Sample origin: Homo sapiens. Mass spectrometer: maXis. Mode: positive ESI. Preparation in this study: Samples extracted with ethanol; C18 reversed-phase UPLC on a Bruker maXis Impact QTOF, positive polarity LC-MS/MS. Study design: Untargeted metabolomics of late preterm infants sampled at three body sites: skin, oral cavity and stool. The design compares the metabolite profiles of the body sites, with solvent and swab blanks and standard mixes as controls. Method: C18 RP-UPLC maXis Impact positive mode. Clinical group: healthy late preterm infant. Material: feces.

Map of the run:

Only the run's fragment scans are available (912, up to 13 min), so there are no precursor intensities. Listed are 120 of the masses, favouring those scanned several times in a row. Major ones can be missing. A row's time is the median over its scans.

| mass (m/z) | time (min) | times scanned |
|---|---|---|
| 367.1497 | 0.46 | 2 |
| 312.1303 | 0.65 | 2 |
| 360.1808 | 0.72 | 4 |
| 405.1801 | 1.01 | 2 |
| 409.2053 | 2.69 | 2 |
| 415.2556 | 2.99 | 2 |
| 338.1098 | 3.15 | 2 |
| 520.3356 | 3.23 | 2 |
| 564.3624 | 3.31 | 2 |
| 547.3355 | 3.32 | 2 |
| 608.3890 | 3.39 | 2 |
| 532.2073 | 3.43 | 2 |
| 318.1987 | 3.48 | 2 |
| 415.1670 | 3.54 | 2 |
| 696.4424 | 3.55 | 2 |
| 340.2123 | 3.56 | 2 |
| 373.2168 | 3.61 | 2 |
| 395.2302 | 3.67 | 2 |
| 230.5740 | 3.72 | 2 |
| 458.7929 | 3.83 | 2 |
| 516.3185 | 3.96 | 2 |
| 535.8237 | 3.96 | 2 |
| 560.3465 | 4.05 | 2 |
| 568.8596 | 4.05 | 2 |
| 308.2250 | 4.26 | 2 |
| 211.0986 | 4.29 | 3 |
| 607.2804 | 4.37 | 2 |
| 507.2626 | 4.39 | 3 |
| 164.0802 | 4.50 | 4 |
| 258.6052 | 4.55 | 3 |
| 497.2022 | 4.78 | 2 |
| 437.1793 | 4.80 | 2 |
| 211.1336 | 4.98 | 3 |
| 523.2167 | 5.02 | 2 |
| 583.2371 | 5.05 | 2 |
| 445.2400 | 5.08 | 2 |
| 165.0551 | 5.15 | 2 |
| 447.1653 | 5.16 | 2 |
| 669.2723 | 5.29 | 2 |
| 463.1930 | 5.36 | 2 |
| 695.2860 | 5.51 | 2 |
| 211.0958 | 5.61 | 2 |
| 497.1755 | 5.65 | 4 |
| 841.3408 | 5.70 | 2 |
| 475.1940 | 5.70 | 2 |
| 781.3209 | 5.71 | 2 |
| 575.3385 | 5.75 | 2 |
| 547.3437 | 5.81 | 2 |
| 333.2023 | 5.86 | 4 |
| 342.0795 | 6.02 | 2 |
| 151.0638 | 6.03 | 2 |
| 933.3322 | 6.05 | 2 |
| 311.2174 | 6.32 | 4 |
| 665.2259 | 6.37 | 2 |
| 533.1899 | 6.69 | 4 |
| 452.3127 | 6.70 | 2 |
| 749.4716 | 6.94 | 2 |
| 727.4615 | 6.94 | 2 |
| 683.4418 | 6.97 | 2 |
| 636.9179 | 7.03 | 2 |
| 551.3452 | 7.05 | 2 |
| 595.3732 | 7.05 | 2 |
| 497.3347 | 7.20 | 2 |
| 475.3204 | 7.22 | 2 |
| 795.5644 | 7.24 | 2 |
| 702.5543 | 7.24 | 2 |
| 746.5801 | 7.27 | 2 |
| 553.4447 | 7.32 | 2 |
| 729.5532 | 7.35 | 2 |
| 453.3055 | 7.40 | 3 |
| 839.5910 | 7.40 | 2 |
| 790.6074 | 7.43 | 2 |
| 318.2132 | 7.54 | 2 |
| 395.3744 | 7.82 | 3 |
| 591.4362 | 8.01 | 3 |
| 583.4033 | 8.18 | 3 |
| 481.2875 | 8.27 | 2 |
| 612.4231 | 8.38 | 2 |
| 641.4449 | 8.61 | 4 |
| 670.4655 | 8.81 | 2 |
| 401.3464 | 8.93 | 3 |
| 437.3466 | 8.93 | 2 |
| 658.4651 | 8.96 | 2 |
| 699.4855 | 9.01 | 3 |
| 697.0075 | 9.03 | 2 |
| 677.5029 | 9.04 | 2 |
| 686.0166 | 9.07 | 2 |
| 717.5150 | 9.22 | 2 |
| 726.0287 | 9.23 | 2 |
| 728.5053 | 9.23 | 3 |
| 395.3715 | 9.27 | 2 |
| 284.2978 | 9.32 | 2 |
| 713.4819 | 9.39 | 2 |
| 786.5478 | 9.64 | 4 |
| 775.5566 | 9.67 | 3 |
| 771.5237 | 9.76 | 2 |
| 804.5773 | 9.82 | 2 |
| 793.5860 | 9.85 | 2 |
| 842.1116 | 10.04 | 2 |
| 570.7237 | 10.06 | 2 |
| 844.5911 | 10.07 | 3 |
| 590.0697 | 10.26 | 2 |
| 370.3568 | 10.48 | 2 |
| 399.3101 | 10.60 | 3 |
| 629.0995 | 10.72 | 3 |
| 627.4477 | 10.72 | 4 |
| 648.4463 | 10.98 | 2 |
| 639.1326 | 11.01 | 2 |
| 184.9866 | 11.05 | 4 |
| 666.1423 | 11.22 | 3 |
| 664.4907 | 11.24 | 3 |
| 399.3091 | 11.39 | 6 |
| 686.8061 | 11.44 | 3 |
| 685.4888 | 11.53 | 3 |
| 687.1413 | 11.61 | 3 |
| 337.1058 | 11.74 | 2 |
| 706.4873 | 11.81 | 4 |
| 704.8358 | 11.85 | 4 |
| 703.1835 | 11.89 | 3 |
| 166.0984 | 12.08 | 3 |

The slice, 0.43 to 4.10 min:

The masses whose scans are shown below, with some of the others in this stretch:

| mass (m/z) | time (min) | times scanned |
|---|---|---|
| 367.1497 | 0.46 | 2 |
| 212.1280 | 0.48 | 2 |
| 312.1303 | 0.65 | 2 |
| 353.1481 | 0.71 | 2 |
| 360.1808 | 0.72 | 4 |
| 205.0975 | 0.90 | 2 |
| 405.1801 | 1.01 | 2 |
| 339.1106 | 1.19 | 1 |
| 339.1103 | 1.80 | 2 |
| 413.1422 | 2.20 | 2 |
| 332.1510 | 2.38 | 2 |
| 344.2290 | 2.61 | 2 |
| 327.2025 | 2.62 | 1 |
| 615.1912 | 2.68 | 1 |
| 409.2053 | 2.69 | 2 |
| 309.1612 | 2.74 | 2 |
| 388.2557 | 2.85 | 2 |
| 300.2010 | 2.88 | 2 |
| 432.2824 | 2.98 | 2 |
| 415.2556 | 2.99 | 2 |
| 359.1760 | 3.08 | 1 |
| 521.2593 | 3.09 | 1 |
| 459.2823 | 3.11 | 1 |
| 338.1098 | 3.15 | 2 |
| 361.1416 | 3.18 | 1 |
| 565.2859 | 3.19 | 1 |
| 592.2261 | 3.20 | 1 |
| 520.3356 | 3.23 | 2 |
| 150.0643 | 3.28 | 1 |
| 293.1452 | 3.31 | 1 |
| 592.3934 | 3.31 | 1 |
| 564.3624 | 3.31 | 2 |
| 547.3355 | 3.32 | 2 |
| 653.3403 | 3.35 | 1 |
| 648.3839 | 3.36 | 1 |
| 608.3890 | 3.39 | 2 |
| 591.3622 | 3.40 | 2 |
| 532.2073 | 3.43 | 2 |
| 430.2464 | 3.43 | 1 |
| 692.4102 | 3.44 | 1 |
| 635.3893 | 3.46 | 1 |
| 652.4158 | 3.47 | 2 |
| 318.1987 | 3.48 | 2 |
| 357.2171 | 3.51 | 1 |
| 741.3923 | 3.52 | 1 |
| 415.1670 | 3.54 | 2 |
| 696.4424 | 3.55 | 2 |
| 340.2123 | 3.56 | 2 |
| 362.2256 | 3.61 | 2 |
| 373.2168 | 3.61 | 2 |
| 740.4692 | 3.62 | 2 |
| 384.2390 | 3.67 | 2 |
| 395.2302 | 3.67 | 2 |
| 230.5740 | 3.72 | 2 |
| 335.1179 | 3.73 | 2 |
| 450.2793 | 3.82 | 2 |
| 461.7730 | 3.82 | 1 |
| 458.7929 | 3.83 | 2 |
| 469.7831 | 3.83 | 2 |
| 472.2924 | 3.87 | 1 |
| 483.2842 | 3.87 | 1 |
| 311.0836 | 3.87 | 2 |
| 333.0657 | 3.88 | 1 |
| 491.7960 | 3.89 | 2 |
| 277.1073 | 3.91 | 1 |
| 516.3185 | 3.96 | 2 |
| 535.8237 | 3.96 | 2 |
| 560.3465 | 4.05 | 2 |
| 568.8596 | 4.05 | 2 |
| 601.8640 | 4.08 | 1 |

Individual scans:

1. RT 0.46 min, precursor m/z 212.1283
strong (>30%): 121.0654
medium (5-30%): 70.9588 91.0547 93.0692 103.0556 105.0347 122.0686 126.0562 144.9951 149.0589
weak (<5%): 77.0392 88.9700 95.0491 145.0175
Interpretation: Likely formula C11H17NO3 ([M+H]+, ion C11H18NO3+).
Fragment ions:
  77.0392 = C6H5+
  91.0547 = C7H7+
  93.0692 = C7H9+
  95.0491 = C6H7O+
  103.0556 = C8H7+
  105.0347 = C7H5O+
  121.0654 = C8H9O+ (C3H9NO2 lost)
  126.0562 = C6H8NO2+ (C5H10O lost)

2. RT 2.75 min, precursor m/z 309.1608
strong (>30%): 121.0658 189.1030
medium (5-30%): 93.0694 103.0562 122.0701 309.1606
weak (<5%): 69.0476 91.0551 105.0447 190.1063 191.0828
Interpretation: Likely formula C19H20N2O2 ([M+H]+, ion C19H21N2O2+).
Fragment ions:
  93.0694 = C7H9+
  103.0562 = C8H7+
  121.0658 = C8H9O+
  189.1030 = C11H13N2O+
  309.1606 = C19H21N2O2+ (precursor)

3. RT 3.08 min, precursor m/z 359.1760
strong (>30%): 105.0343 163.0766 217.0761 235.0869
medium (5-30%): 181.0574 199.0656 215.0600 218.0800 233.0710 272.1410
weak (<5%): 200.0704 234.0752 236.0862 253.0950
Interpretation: Tentative formulas, best first: C15H27N4O4S+, score 0.08.

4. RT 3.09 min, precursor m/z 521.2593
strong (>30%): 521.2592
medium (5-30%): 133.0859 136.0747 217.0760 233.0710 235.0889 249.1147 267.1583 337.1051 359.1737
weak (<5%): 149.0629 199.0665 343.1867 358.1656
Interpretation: Tentative composition C22H42NaO12+. Another ion of the same compound would help confirm this.

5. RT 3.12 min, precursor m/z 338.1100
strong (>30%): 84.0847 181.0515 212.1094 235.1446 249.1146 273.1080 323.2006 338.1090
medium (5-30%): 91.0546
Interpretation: Tentative composition C18H18NaO5+. What was isolated is the M+1 isotope of that ion.

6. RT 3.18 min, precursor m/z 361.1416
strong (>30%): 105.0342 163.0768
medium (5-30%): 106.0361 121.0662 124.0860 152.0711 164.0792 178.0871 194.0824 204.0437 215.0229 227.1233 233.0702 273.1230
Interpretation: Likely formula C18H20N2O6 ([M+H]+, ion C18H21N2O6+). This scan alone may not settle the call.
Candidates for C18H20N2O6 [M+H]+, with the chance of each:
  8% CC1=C(CCC(=O)O)C(=Cc2[nH]c(C=O)c(C)c2CCC(=O)O)NC1=O (in silico)
  3% Cc1c(-c2[nH]c(C=O)c(CCC(=O)O)c2C)[nH]c(C=O)c1CCC(=O)O (in silico)
  3% Cc1c(C=O)[nH]c(-c2[nH]c(C=O)c(C)c2CCC(=O)O)c1CCC(=O)O (in silico)
  86% something else
Fragment ions:
  105.0342 = C7H5O+
  121.0662 = C8H9O+
  152.0711 = C8H10NO2+
  163.0768 = C10H11O2+
  178.0871 = C10H12NO2+
  194.0824 = C10H12NO3+

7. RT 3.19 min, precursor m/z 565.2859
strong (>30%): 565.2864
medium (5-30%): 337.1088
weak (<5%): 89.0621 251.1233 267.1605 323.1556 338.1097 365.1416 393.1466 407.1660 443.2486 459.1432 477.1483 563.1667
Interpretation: The ion is C24H46NaO13+. Another ion of the same compound would help confirm this.

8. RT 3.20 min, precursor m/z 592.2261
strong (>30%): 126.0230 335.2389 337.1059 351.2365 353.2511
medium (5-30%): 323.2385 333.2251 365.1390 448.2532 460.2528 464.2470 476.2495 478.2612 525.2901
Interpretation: Tentative composition C26H42NO10S2+. Class: Steroids and steroid derivatives.
Fragment ions:
  126.0230 = C2H8NO3S+
  323.2385 = C23H31O+
  335.2389 = C24H31O+
  365.1390 = C23H25S2+
  464.2470 = C25H38NO5S+

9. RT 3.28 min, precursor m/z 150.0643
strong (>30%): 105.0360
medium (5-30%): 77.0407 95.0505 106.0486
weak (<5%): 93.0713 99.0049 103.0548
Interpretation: Tentative composition C9H9O2+. What was isolated is the M+1 isotope of that ion.

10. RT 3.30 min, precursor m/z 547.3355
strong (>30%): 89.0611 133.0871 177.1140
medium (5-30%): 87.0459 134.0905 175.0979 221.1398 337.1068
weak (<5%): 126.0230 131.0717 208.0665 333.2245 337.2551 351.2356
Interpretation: [M+H]+ of C24H50O13, probably dodecaethylene glycol, OCCOCCOCCOCCOCCOCCOCCOCCOCCOCCOCCOCCO. Class: Organooxygen compounds.
Candidates for C24H50O13 [M+H]+, with the chance of each:
  76% dodecaethylene glycol, OCCOCCOCCOCCOCCOCCOCCOCCOCCOCCOCCOCCO
  24% something else
Fragment ions:
  87.0459 = C4H7O2+
  89.0611 = C4H9O2+ (*CCOCCO)
  131.0717 = C6H11O3+
  133.0871 = C6H13O3+ (*CCOCCOCCO)
  175.0979 = C8H15O4+
  177.1140 = C8H17O4+ (*CCOCCOCCOCCO)
  221.1398 = C10H21O5+ (*CCOCCOCCOCCOCCO)

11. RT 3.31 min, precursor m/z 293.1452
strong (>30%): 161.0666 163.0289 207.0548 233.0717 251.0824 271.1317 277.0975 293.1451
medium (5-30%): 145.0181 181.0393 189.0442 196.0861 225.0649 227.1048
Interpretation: Likely calcium adduct ion: CaC15H25O3+.

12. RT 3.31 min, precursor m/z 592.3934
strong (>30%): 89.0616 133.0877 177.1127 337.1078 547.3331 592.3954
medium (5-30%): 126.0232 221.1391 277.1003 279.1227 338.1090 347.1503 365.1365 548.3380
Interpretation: Tentatively OCCOCCOCCOCCOCCOCCCCOCCOCCOCCOCCOCCOCCO or a related isomer (C26H54O13, [M+NH4]+).
Fragment ions:
  89.0616 = C4H9O2+
  133.0877 = C6H13O3+
  177.1127 = C8H17O4+
  221.1391 = C10H21O5+
  279.1227 = C15H19O5+
  547.3331 = C24H51O13+ (C2H7N lost)
  592.3954 = C26H58NO13+ (precursor)

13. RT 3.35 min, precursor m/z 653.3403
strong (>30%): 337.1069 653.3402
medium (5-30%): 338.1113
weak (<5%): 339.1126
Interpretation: Tentative composition C28H54NaO15+. Another ion of the same compound would help confirm this.

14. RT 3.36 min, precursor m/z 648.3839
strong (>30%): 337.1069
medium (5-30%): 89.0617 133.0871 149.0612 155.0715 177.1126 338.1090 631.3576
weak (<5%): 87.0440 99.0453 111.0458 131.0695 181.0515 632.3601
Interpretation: Likely formula C28H54O15 ([M+NH4]+, ion C28H58NO15+).
Candidates for C28H54O15 [M+NH4]+, with the chance of each:
  4% O=C(O)CCCCC(=O)OCCOCCOCCOCCOCCOCCOCCOCCOCCOCCOCCO
  3% OCCOCCOCCOCCOCCOCCOC1COC2C(OCCOCCOCCOCCOCCO)COC12 (in silico)
  3% O=C(CCCCC(=O)OCCOCCOCCOCCOCCOCCO)OCCOCCOCCOCCOCCO (in silico)
  90% something else
Fragment ions:
  89.0617 = C4H9O2+
  111.0458 = C6H7O2+
  133.0871 = C6H13O3+
  149.0612 = C9H9O2+
  155.0715 = C8H11O3+
  177.1126 = C8H17O4+
  181.0515 = C9H9O4+
  337.1069 = C20H17O5+
  631.3576 = C28H55O15+ (NH3 lost)

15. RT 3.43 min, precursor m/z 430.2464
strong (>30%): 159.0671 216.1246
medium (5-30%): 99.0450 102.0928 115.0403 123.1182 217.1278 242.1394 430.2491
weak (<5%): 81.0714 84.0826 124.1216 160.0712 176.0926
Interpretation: [M+H]+ of C21H35NO8, probably COC(=O)CCC(=O)OCCN1C(C)(C)CC(OC(=O)CCC(=O)OC)CC1(C)C. Class: Carboxylic acids and derivatives.
Candidates for C21H35NO8 [M+H]+, with the chance of each:
  78% COC(=O)CCC(=O)OCCN1C(C)(C)CC(OC(=O)CCC(=O)OC)CC1(C)C
  22% something else
Fragment ions:
  81.0714 = C6H9+
  99.0450 = C5H7O2+
  102.0928 = C5H12NO+
  115.0403 = C5H7O3+ (*C(=O)CCC(=O)OC)
  123.1182 = C9H15+
  159.0671 = C7H11O4+ (*CCOC(=O)CCC(=O)OC)
  176.0926 = C7H14NO4+
  216.1246 = C10H18NO4+
  242.1394 = C12H20NO4+
  430.2491 = C21H36NO8+ (precursor)

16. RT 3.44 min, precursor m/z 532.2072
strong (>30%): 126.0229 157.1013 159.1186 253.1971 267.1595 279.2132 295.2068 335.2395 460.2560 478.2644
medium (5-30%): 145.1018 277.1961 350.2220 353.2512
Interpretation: By mass alone: 159.1186 C12H15+.

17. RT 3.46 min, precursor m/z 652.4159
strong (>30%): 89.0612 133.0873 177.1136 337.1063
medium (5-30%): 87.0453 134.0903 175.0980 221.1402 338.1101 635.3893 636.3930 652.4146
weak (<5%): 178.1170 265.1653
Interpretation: Tentatively HO-PEG14-OH, OCCOCCOCCOCCOCCOCCOCCOCCOCCOCCOCCOCCOCCOCCO (C28H58O15, [M+NH4]+). Class: Organooxygen compounds.
Candidates for C28H58O15 [M+NH4]+, with the chance of each:
  60% HO-PEG14-OH, OCCOCCOCCOCCOCCOCCOCCOCCOCCOCCOCCOCCOCCOCCO
  40% something else
Fragment ions:
  87.0453 = C4H7O2+
  89.0612 = C4H9O2+
  133.0873 = C6H13O3+
  175.0980 = C8H15O4+
  177.1136 = C8H17O4+
  221.1402 = C10H21O5+
  265.1653 = C12H25O6+
  635.3893 = C28H59O15+ (NH3 lost)
  652.4146 = C28H62NO15+ (precursor)

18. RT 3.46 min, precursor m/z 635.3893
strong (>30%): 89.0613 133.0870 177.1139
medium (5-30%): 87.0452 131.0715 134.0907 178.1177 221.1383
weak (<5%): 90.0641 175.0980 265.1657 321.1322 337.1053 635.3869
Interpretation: Comes out with scan 17, and the two masses fit one molecule, C28H58O15, as [M+NH4]+ there and [M+H]+ here. [M+H]+ of C28H58O15, probably HO-PEG14-OH, OCCOCCOCCOCCOCCOCCOCCOCCOCCOCCOCCOCCOCCOCCO. Class: Organooxygen compounds.
Candidates for C28H58O15 [M+H]+, with the chance of each:
  81% HO-PEG14-OH, OCCOCCOCCOCCOCCOCCOCCOCCOCCOCCOCCOCCOCCOCCO
  19% something else
Fragment ions:
  87.0452 = C4H7O2+
  89.0613 = C4H9O2+ (*CCOCCO)
  131.0715 = C6H11O3+
  133.0870 = C6H13O3+ (*CCOCCOCCO)
  175.0980 = C8H15O4+
  177.1139 = C8H17O4+ (*CCOCCOCCOCCO)
  221.1383 = C10H21O5+ (*CCOCCOCCOCCOCCO)
  635.3869 = C28H59O15+ (precursor)

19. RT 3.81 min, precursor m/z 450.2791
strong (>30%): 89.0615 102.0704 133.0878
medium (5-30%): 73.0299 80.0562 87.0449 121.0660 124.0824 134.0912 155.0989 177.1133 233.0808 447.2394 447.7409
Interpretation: By mass alone: 89.0615 C4H9O2+, 87.0449 C4H7O2+, 73.0299 C3H5O2+. Possible markers: 89.0615 (polyethylene glycol unit).

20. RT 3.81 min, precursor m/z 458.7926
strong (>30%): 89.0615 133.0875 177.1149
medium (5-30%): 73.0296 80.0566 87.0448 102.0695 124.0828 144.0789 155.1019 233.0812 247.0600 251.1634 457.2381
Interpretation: By mass alone: 89.0615 C4H9O2+, 87.0448 C4H7O2+, 73.0296 C3H5O2+. Possible markers: 89.0615 (polyethylene glycol unit).

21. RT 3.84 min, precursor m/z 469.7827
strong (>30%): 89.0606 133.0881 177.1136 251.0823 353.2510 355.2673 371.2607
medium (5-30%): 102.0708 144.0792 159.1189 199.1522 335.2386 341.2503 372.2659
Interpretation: By mass alone: 89.0606 C4H9O2+. Possible markers: 89.0606 (polyethylene glycol unit).

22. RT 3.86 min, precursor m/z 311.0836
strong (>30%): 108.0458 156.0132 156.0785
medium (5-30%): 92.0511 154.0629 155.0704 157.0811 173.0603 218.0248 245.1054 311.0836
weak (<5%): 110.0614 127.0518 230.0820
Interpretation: [M+H]+ of C12H14N4O4S, probably Sulfadimethoxine, COc1cc(NS(=O)(=O)c2ccc(N)cc2)nc(OC)n1. Class: Benzene and substituted derivatives.
Candidates for C12H14N4O4S [M+H]+, with the chance of each:
  79% Sulfadimethoxine, COc1cc(NS(=O)(=O)c2ccc(N)cc2)nc(OC)n1
  9% sulphamoprine, COc1cc(OC)nc(NS(=O)(=O)c2ccc(N)cc2)n1
  5% Sulfadoxine, COc1ncnc(NS(=O)(=O)c2ccc(N)cc2)c1OC
  7% something else
Fragment ions:
  92.0511 = C6H6N+ (*c1ccc(N)cc1)
  108.0458 = C6H6NO+
  154.0629 = C6H8N3O2+ (*Nc1cc(OC)nc(OC)n1)
  155.0704 = C8H11O3+
  156.0132 = C6H6NO2S+ (*S(=O)(=O)c1ccc(N)cc1)
  156.0785 = C6H10N3O2+ (*Nc1cc(OC)nc(OC)n1)
  218.0248 = C6H8N3O4S+ (*S(=O)(=O)Nc1cc(OC)nc(OC)n1)
  245.1054 = C12H13N4O2+ (H2O2S lost)
  311.0836 = C12H15N4O4S+ (precursor)

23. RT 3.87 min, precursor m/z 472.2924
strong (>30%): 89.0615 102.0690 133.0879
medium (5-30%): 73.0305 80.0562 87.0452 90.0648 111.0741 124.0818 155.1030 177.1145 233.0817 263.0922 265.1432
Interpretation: Tentative composition C24H42NO8+. This scan alone may not settle the call.
Fragment ions:
  73.0305 = C3H5O2+
  87.0452 = C4H7O2+
  89.0615 = C4H9O2+
  133.0879 = C6H13O3+
  177.1145 = C8H17O4+
  233.0817 = C13H13O4+
  265.1432 = C15H21O4+

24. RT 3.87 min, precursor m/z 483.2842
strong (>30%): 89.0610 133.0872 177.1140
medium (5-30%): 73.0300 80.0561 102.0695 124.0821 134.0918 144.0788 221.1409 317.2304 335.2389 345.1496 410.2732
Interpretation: By mass alone: 89.0610 C4H9O2+, 73.0300 C3H5O2+. Possible markers: 89.0610 (polyethylene glycol unit).

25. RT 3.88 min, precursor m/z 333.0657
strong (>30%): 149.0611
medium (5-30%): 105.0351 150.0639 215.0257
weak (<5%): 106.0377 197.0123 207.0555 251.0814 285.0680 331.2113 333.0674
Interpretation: Comes out with scan 22, and the two masses fit one molecule, C12H14N4O4S, as [M+H]+ there and [M+Na]+ here. [M+Na]+ of C12H14N4O4S, probably Sulfadimethoxine, COc1cc(NS(=O)(=O)c2ccc(N)cc2)nc(OC)n1. Another ion of the same compound would help confirm this.
Fragment ions:
  105.0351 = C7H5O+
  149.0611 = C9H9O2+
  333.0674 = C12H14N4NaO4S+ (precursor)

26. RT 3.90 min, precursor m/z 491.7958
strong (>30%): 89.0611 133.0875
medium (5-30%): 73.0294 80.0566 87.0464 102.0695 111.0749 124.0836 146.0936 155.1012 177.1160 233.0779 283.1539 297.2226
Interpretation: By mass alone: 89.0611 C4H9O2+, 73.0294 C3H5O2+. Possible markers: 89.0611 (polyethylene glycol unit).

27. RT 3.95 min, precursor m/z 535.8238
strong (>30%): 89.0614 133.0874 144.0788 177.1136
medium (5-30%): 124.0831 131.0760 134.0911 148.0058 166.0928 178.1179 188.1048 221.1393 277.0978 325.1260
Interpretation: By mass alone: 89.0614 C4H9O2+. Possible markers: 89.0614 (polyethylene glycol unit).

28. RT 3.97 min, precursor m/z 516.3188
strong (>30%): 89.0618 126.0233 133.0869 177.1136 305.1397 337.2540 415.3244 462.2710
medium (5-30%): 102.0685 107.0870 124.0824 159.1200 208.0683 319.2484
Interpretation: Tentative composition C26H46NO9+. This scan alone may not settle the call.
Fragment ions:
  89.0618 = C4H9O2+
  107.0870 = C8H11+
  133.0869 = C6H13O3+
  177.1136 = C8H17O4+
  319.2484 = C17H35O5+
  337.2540 = C24H33O+
  462.2710 = C22H40NO9+ (C4H6 lost)

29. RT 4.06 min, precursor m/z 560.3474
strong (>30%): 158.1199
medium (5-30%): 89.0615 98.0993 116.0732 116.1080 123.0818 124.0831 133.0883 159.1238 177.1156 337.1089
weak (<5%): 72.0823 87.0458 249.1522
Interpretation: By mass alone: 158.1199 C8H16NO2+, 89.0615 C4H9O2+.

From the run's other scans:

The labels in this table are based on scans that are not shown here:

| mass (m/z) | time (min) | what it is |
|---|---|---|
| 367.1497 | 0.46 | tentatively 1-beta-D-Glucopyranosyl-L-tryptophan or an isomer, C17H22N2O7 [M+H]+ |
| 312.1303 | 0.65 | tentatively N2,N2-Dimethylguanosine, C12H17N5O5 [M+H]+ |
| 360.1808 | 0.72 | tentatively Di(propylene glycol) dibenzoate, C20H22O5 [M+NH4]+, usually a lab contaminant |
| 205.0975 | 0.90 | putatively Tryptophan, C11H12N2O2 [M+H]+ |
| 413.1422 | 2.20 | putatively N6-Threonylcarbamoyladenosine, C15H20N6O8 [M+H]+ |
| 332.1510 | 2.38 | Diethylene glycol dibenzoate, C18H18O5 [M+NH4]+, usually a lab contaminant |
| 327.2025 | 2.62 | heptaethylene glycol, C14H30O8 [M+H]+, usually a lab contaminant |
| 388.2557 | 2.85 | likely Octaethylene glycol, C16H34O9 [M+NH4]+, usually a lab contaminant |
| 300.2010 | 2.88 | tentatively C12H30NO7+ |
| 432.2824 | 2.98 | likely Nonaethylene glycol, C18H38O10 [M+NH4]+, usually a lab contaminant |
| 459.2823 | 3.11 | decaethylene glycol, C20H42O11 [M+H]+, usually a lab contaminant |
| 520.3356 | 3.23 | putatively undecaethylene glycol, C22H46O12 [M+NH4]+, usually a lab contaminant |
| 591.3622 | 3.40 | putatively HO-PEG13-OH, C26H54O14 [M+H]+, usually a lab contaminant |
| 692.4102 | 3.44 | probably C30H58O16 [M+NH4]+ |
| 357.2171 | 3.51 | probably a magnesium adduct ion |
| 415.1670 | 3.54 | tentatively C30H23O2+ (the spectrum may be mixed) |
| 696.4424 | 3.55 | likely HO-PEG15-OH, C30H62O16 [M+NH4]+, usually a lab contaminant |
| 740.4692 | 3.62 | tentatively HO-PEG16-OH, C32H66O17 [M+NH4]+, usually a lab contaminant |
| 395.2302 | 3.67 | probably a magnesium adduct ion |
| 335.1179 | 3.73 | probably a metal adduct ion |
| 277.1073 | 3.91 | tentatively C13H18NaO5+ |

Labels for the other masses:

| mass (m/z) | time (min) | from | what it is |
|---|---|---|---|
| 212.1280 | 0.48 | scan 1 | probably C11H17NO3 [M+H]+ |
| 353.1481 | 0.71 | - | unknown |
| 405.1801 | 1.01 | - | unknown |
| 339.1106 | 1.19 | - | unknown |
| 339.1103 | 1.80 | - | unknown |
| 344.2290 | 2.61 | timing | probably [M+NH4]+ of the molecule that gives 327.2025 (heptaethylene glycol), usually a lab contaminant |
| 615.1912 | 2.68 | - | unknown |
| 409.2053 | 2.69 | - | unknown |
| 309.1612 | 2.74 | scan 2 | probably C19H20N2O2 [M+H]+ |
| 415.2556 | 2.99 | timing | probably [M+H]+ of the molecule that gives 432.2824 (likely Nonaethylene glycol), usually a lab contaminant |
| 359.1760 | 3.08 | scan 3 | unknown |
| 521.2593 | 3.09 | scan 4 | tentatively C22H42NaO12+ |
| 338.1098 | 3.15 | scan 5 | perhaps an isotope peak of C18H18NaO5+ |
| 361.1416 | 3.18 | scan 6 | probably C18H20N2O6 [M+H]+ |
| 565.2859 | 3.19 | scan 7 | probably C24H46NaO13+ |
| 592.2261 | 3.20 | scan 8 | tentatively C26H42NO10S2+ |
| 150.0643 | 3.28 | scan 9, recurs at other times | perhaps an isotope peak of C9H9O2+ (perhaps background, or a peak's tail) |
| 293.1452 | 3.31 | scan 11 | probably a calcium adduct ion |
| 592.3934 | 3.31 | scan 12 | tentatively OCCOCCOCCOCCOCCOCCCCOCCOCCOCCOCCOCCOCCO or an isomer, C26H54O13 [M+NH4]+, usually a lab contaminant |
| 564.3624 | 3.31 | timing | probably [M+NH4]+ of the molecule that gives 547.3355 (likely dodecaethylene glycol), usually a lab contaminant |
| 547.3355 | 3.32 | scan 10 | likely dodecaethylene glycol, C24H50O13 [M+H]+, usually a lab contaminant |
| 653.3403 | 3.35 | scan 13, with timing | probably [M+Na]+ of the molecule that gives 648.3839 (C28H54O15) |
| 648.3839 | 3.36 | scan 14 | probably C28H54O15 [M+NH4]+ |
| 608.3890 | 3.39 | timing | probably [M+NH4]+ of the molecule that gives 591.3622 (putatively HO-PEG13-OH), usually a lab contaminant |
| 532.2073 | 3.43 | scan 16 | unknown |
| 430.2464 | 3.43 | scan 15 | likely COC(=O)CCC(=O)OCCN1C(C)(C)CC(OC(=O)CCC(=O)OC)CC1(C)C, C21H35NO8 [M+H]+, usually a lab contaminant |
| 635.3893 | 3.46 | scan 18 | likely HO-PEG14-OH, C28H58O15 [M+H]+, usually a lab contaminant |
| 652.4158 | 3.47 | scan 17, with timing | probably [M+NH4]+ of the molecule that gives 635.3893 (likely HO-PEG14-OH), usually a lab contaminant |
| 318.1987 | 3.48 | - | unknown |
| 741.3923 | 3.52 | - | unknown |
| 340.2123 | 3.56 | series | likely an ethoxylated polymer, one of a series with steps of C2H4O |
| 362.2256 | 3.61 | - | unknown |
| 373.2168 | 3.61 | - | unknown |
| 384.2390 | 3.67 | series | likely an ethoxylated polymer, one of a series with steps of C2H4O |
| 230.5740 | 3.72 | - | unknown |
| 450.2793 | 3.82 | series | likely an ethoxylated polymer, one of a series with steps of C2H4O |
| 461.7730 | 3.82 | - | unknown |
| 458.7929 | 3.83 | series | likely an ethoxylated polymer, one of a series with steps of C2H4O |
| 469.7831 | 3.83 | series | likely an ethoxylated polymer, one of a series with steps of C2H4O |
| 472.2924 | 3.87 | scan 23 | tentatively C24H42NO8+, in a PEG-type series, so probably a contaminant |
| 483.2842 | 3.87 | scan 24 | unknown |
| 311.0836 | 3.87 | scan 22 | likely Sulfadimethoxine, C12H14N4O4S [M+H]+, often an added standard |
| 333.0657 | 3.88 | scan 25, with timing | probably [M+Na]+ of the molecule that gives 311.0836 (likely Sulfadimethoxine), often an added standard |
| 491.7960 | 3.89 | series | likely an ethoxylated polymer, one of a series with steps of C2H4O |
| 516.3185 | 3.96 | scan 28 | tentatively C26H46NO9+, in a PEG-type series, so probably a contaminant |
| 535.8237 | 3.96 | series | likely an ethoxylated polymer, one of a series with steps of C2H4O |
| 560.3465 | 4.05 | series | likely an ethoxylated polymer, one of a series with steps of C2H4O |
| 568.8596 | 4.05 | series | likely an ethoxylated polymer, one of a series with steps of C2H4O |
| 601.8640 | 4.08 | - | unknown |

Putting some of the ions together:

- At 2.62 min, 2 masses probably come from one molecule, heptaethylene glycol (C14H30O8), usually a lab contaminant: 327.2025 [M+H]+ and 344.2290 [M+NH4]+.
- At 2.98 min, 2 masses probably come from one molecule, likely Nonaethylene glycol (C18H38O10), usually a lab contaminant: 432.2824 [M+NH4]+ and 415.2556 [M+H]+.
- At 3.32 min, 2 masses probably come from one molecule, likely dodecaethylene glycol (C24H50O13), usually a lab contaminant: 547.3355 [M+H]+ and 564.3624 [M+NH4]+.
- At 3.36 min, 2 masses probably come from one molecule, C28H54O15: 648.3839 [M+NH4]+ and 653.3403 [M+Na]+.
- At 3.40 min, 2 masses probably come from one molecule, putatively HO-PEG13-OH (C26H54O14), usually a lab contaminant: 591.3622 [M+H]+ and 608.3890 [M+NH4]+.
- At 3.46 min, 2 masses probably come from one molecule, likely HO-PEG14-OH (C28H58O15), usually a lab contaminant: 635.3893 [M+H]+ and 652.4158 [M+NH4]+.
- At 3.87 min, 2 masses probably come from one molecule, likely Sulfadimethoxine (C12H14N4O4S), often an added standard: 311.0836 [M+H]+ and 333.0657 [M+Na]+.